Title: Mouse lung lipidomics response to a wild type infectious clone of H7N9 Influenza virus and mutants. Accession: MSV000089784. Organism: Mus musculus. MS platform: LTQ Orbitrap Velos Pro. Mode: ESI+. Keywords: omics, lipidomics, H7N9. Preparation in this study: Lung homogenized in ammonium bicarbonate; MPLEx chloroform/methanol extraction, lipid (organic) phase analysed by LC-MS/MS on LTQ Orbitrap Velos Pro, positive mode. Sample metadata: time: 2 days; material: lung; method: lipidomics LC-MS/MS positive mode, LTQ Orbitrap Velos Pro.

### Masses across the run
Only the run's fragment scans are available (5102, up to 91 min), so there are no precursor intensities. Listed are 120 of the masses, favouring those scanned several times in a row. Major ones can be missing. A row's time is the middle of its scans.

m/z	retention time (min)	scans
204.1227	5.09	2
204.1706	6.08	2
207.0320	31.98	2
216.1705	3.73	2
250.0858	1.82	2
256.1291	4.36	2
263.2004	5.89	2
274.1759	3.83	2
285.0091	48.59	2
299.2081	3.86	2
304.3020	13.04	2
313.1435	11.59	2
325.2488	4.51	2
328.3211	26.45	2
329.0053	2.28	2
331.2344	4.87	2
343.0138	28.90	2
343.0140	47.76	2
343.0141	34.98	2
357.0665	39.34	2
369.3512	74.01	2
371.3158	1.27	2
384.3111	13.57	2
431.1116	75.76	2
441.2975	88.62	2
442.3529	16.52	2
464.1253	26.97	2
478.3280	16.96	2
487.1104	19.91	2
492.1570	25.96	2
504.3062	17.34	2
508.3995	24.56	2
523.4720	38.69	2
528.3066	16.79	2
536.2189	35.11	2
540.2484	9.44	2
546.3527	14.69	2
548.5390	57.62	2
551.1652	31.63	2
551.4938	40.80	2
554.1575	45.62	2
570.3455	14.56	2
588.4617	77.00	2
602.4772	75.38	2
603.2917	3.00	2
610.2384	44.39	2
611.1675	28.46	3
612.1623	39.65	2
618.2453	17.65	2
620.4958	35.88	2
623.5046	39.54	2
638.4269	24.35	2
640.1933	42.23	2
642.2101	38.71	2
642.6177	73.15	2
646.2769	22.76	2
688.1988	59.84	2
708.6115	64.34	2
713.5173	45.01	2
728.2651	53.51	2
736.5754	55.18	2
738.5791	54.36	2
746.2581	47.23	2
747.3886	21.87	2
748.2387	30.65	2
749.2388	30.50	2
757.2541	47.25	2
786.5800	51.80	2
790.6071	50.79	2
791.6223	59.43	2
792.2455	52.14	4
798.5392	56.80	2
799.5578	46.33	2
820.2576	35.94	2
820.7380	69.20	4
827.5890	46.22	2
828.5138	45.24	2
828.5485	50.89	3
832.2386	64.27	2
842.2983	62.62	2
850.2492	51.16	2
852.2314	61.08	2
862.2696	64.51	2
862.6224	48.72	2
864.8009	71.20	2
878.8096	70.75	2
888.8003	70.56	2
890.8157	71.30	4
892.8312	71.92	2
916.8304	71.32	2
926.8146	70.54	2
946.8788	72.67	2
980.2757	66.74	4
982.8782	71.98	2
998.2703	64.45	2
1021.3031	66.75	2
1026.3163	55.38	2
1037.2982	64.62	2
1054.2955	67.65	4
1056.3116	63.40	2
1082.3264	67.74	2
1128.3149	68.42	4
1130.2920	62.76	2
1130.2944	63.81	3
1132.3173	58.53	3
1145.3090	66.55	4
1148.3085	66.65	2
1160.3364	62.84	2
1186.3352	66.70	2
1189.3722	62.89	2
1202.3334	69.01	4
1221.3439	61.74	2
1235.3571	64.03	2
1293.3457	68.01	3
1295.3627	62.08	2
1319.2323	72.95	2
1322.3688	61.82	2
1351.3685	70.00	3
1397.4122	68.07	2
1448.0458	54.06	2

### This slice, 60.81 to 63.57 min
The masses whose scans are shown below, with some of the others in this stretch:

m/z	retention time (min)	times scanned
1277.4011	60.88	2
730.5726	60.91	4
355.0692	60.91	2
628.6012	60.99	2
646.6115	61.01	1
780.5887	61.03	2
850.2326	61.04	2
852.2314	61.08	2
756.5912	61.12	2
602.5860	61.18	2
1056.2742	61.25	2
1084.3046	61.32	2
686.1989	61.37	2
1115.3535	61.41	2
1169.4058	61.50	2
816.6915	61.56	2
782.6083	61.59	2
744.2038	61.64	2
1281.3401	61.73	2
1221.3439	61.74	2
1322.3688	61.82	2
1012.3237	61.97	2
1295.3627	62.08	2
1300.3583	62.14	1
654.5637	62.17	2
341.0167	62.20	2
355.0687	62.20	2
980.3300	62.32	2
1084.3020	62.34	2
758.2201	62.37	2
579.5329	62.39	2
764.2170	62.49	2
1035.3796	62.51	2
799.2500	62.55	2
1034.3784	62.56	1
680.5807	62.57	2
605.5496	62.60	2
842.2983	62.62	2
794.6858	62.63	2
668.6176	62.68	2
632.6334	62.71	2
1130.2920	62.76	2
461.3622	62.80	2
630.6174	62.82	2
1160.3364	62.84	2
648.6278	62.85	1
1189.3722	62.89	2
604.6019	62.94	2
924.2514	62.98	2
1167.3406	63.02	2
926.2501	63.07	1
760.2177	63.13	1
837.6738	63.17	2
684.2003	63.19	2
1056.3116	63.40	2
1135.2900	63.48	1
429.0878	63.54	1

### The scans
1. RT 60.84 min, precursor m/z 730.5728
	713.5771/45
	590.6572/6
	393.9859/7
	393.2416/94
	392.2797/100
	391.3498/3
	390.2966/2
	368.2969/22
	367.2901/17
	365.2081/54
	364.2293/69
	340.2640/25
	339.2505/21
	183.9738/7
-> Tentative composition C41H81NO7P+. This scan alone may not settle the call.

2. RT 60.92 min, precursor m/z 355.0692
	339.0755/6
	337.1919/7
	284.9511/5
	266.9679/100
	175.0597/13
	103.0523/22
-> Reads as siloxane background ion. This scan alone may not settle the call. Estimated probability 0.93.

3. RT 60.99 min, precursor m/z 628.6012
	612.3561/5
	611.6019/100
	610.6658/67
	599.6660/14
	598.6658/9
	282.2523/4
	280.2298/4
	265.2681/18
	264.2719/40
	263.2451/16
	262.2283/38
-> The ion is C42H78NO2+. This scan alone may not settle the call. Much of the strong signal is not assigned to this ion.

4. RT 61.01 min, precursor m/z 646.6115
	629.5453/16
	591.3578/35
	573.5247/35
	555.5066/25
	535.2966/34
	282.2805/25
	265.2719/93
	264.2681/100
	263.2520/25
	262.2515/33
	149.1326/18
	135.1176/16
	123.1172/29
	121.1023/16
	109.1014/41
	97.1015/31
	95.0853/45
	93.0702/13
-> Lipid: Cer 42:3;O2 (C42H79NO3, [M+H]+). Sum composition; the individual chains are not resolved.
Assigned peaks: 93.0702 C7H9+; 95.0853 C7H11+; 97.1015 C7H13+; 109.1014 C8H13+; 123.1172 C9H15+; 135.1176 C10H15+; 149.1326 C11H17+; 264.2681 C18H34N+; 573.5247 C38H69O3+ loss of C4H11N

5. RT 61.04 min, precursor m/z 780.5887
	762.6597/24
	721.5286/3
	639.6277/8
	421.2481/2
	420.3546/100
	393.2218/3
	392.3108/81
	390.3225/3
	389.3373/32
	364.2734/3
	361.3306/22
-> Tentative composition C45H83NO7P+. This scan alone may not settle the call.

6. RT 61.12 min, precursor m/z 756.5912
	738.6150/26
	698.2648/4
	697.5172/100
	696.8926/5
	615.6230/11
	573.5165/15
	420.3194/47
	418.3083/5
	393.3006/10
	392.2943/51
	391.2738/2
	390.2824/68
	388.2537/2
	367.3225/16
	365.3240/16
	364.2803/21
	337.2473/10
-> Tentative composition C43H83NO7P+. This scan alone may not settle the call.

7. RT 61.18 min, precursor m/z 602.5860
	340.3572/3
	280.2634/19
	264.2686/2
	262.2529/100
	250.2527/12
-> The ion is C40H76NO2+. Estimated probability 1.00. Class: Fatty Acyls.
Assigned peaks: 250.2527 C17H32N+; 262.2529 C18H32N+; 280.2634 C18H34NO+

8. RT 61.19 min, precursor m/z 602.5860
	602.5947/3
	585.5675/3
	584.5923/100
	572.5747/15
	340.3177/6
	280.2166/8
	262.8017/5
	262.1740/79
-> The ion is C40H76NO2+. This scan alone may not settle the call. Much of the strong signal is not assigned to this ion.

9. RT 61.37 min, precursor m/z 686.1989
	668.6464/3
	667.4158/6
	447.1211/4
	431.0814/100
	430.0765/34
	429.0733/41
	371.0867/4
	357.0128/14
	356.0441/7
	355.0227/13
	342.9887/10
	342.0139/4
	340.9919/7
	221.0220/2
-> Reads as siloxane background ion. This scan alone may not settle the call. Estimated probability 0.93.

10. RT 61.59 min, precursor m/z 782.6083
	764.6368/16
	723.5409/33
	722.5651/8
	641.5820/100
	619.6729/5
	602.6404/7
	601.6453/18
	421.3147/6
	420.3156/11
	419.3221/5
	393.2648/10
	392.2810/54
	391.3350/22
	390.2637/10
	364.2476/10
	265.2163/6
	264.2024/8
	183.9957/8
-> Tentative composition C45H85NO7P+. This scan alone may not settle the call.

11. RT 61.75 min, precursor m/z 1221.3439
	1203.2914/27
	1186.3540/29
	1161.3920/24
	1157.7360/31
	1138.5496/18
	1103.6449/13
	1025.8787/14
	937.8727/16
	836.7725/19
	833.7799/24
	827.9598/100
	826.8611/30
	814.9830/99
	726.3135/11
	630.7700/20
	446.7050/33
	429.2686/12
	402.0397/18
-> Tentative composition C62H61O26+. Much of the strong signal is not assigned to this ion.

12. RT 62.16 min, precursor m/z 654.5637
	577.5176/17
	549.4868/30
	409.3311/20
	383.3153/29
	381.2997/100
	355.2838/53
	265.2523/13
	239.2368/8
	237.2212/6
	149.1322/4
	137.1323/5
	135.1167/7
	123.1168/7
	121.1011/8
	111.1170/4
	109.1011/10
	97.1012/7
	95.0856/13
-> Tentative composition C39H76NO6+.
Assigned peaks: 95.0856 C7H11+; 97.1012 C7H13+; 109.1011 C8H13+; 111.1170 C8H15+; 121.1011 C9H13+; 123.1168 C9H15+; 135.1167 C10H15+; 137.1323 C10H17+; 237.2212 C16H29O+; 239.2368 C16H31O+; 265.2523 C18H33O+; 355.2838 C21H39O4+; 381.2997 C23H41O4+; 383.3153 C23H43O4+; 409.3311 C25H45O4+; 549.4868 C35H65O4+ loss of C4H11NO2; 577.5176 C37H69O4+ loss of C2H7NO2

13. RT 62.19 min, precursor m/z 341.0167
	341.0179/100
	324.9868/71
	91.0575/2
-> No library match. Ranked ion formulas (unconfirmed): C10H13O11S+, score 0.23; C18H14BrO2+, score 0.15.

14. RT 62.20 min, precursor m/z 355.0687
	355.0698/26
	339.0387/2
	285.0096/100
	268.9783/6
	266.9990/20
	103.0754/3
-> Reads as siloxane background ion. Estimated probability 0.95.

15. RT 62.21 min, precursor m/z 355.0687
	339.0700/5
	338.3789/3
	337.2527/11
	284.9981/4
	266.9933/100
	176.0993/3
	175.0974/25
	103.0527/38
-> Reads as siloxane background ion. This scan alone may not settle the call. Estimated probability 0.93.

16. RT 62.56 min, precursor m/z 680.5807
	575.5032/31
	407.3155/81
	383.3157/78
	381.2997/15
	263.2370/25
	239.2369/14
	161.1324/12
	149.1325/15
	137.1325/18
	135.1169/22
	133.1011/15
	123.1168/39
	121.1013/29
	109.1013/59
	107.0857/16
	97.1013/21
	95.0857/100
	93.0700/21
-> Tentative composition C41H78NO6+.
Assigned peaks: 93.0700 C7H9+; 95.0857 C7H11+; 97.1013 C7H13+; 107.0857 C8H11+; 109.1013 C8H13+; 121.1013 C9H13+; 123.1168 C9H15+; 133.1011 C10H13+; 135.1169 C10H15+; 137.1325 C10H17+; 149.1325 C11H17+; 161.1324 C12H17+; 239.2369 C16H31O+; 263.2370 C18H31O+; 381.2997 C23H41O4+; 383.3157 C23H43O4+; 407.3155 C25H43O4+; 575.5032 C37H67O4+ loss of C4H11NO2

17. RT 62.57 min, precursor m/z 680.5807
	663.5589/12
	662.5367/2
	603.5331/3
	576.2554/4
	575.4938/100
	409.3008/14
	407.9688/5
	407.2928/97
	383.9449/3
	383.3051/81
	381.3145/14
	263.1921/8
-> The ion is C41H78NO6+. This scan alone may not settle the call.

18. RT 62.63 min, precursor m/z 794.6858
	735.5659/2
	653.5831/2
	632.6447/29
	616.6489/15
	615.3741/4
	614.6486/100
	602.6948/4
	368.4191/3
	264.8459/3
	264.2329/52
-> The ion is C48H92NO7+. This scan alone may not settle the call.

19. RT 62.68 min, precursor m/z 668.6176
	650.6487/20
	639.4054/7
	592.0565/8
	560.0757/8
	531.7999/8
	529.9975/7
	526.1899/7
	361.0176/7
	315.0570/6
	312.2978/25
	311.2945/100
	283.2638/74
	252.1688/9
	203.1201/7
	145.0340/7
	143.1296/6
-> Tentative composition C41H82NO5+.
Assigned peaks: 283.2638 C18H35O2+; 311.2945 C20H39O2+

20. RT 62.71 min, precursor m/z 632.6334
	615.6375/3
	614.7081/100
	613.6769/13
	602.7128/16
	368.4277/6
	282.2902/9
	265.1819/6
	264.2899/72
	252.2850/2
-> The ion is C42H82NO2+. This scan alone may not settle the call. Much of the strong signal is not assigned to this ion.

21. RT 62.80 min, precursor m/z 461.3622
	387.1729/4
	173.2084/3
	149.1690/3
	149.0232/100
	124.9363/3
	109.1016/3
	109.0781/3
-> Ion C29H49O4+, likely [M+H]+ of C29H48O4; structure open. Estimated probability 0.88.
Candidates for C29H48O4 [M+H]+, with the chance of each: 1-O-decyl 2-O-undecyl benzene-1,2-dicarboxylate, CCCCCCCCCCCOC(=O)c1ccccc1C(=O)OCCCCCCCCCC 0.19; 2-henicosoxycarbonylbenzoic acid, CCCCCCCCCCCCCCCCCCCCCOC(=O)c1ccccc1C(=O)O 0.07; 1-O-decyl 2-O-(9-methyldecyl) benzene-1,2-dicarboxylate, CCCCCCCCCCOC(=O)c1ccccc1C(=O)OCCCCCCCCC(C)C 0.03; not listed 0.71
Assigned peaks: 149.0232 C8H5O3+

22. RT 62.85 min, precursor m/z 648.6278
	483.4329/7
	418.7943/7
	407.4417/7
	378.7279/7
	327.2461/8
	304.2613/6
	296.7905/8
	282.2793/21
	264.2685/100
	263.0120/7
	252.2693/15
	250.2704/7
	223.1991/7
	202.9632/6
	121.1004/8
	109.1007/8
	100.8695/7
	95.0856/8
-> Cer 18:1;O2/24:1, C42H81NO3, [M+H]+; ceramide by its class-specific fragments. Double-bond positions are not determined.
Assigned peaks: 95.0856 C7H11+; 109.1007 C8H13+; 121.1004 C9H13+; 252.2693 C17H34N+; 264.2685 C18H34N+; 282.2793 C18H36NO+

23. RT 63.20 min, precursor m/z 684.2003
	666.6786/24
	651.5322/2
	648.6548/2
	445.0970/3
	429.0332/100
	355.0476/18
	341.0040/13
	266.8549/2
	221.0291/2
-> Reads as siloxane background ion. This scan alone may not settle the call. Estimated probability 0.93.

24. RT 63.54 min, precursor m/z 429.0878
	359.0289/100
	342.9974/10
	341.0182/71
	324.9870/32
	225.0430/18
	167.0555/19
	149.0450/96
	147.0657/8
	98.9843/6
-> Reads as siloxane background ion. Estimated probability 0.95.

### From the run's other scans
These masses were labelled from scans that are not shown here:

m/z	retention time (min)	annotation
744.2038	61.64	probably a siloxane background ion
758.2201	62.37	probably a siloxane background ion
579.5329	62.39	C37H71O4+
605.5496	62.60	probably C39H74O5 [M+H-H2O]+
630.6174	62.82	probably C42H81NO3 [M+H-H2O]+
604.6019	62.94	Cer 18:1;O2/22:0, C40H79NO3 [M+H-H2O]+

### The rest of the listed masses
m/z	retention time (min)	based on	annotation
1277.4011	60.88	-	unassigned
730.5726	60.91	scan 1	tentatively C41H81NO7P+
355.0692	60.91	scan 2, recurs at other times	probably a siloxane background ion (perhaps background, or a peak's tail)
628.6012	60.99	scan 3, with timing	probably [M+H-H2O]+ of the molecule that gives 646.6115 (Cer 42:3;O2)
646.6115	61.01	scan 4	Cer 42:3;O2, C42H79NO3 [M+H]+
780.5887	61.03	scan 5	tentatively C45H83NO7P+
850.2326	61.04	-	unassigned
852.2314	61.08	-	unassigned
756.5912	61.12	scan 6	tentatively C43H83NO7P+
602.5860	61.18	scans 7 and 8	C40H76NO2+
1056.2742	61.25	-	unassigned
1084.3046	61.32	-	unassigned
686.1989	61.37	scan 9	probably a siloxane background ion
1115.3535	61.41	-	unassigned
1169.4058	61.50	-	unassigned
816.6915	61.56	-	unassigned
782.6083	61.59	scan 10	tentatively C45H85NO7P+
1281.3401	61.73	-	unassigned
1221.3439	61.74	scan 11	tentatively C62H61O26+ (the spectrum may be mixed)
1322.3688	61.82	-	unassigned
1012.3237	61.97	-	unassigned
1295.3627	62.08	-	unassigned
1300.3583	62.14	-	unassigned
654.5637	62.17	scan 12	tentatively C39H76NO6+
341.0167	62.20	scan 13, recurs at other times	unassigned (perhaps background, or a peak's tail)
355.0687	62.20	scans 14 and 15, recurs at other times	probably a siloxane background ion (perhaps background, or a peak's tail)
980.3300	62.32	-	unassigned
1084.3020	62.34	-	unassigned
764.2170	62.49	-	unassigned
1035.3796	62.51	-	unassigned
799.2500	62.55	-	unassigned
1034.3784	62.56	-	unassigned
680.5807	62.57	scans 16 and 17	tentatively C41H78NO6+
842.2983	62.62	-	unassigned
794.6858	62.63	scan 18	probably C48H92NO7+
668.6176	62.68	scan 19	tentatively C41H82NO5+
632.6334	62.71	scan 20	probably C42H82NO2+ (the spectrum may be mixed)
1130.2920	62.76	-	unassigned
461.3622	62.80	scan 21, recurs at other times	probably C29H48O4 [M+H]+ (perhaps background, or a peak's tail)
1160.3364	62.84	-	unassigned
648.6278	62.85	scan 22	Cer 18:1;O2/24:1, C42H81NO3 [M+H]+
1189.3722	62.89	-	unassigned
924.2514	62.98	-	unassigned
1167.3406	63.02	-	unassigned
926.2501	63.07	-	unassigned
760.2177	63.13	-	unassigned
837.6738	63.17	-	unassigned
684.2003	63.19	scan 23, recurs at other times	probably a siloxane background ion (perhaps background, or a peak's tail)
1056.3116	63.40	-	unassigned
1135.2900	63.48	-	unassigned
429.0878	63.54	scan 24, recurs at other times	probably a siloxane background ion (perhaps background, or a peak's tail)

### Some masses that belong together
- At 61.01 min, 2 masses probably come from one molecule, Cer 42:3;O2 (C42H79NO3): 646.6115 [M+H]+ and 628.6012 [M+H-H2O]+.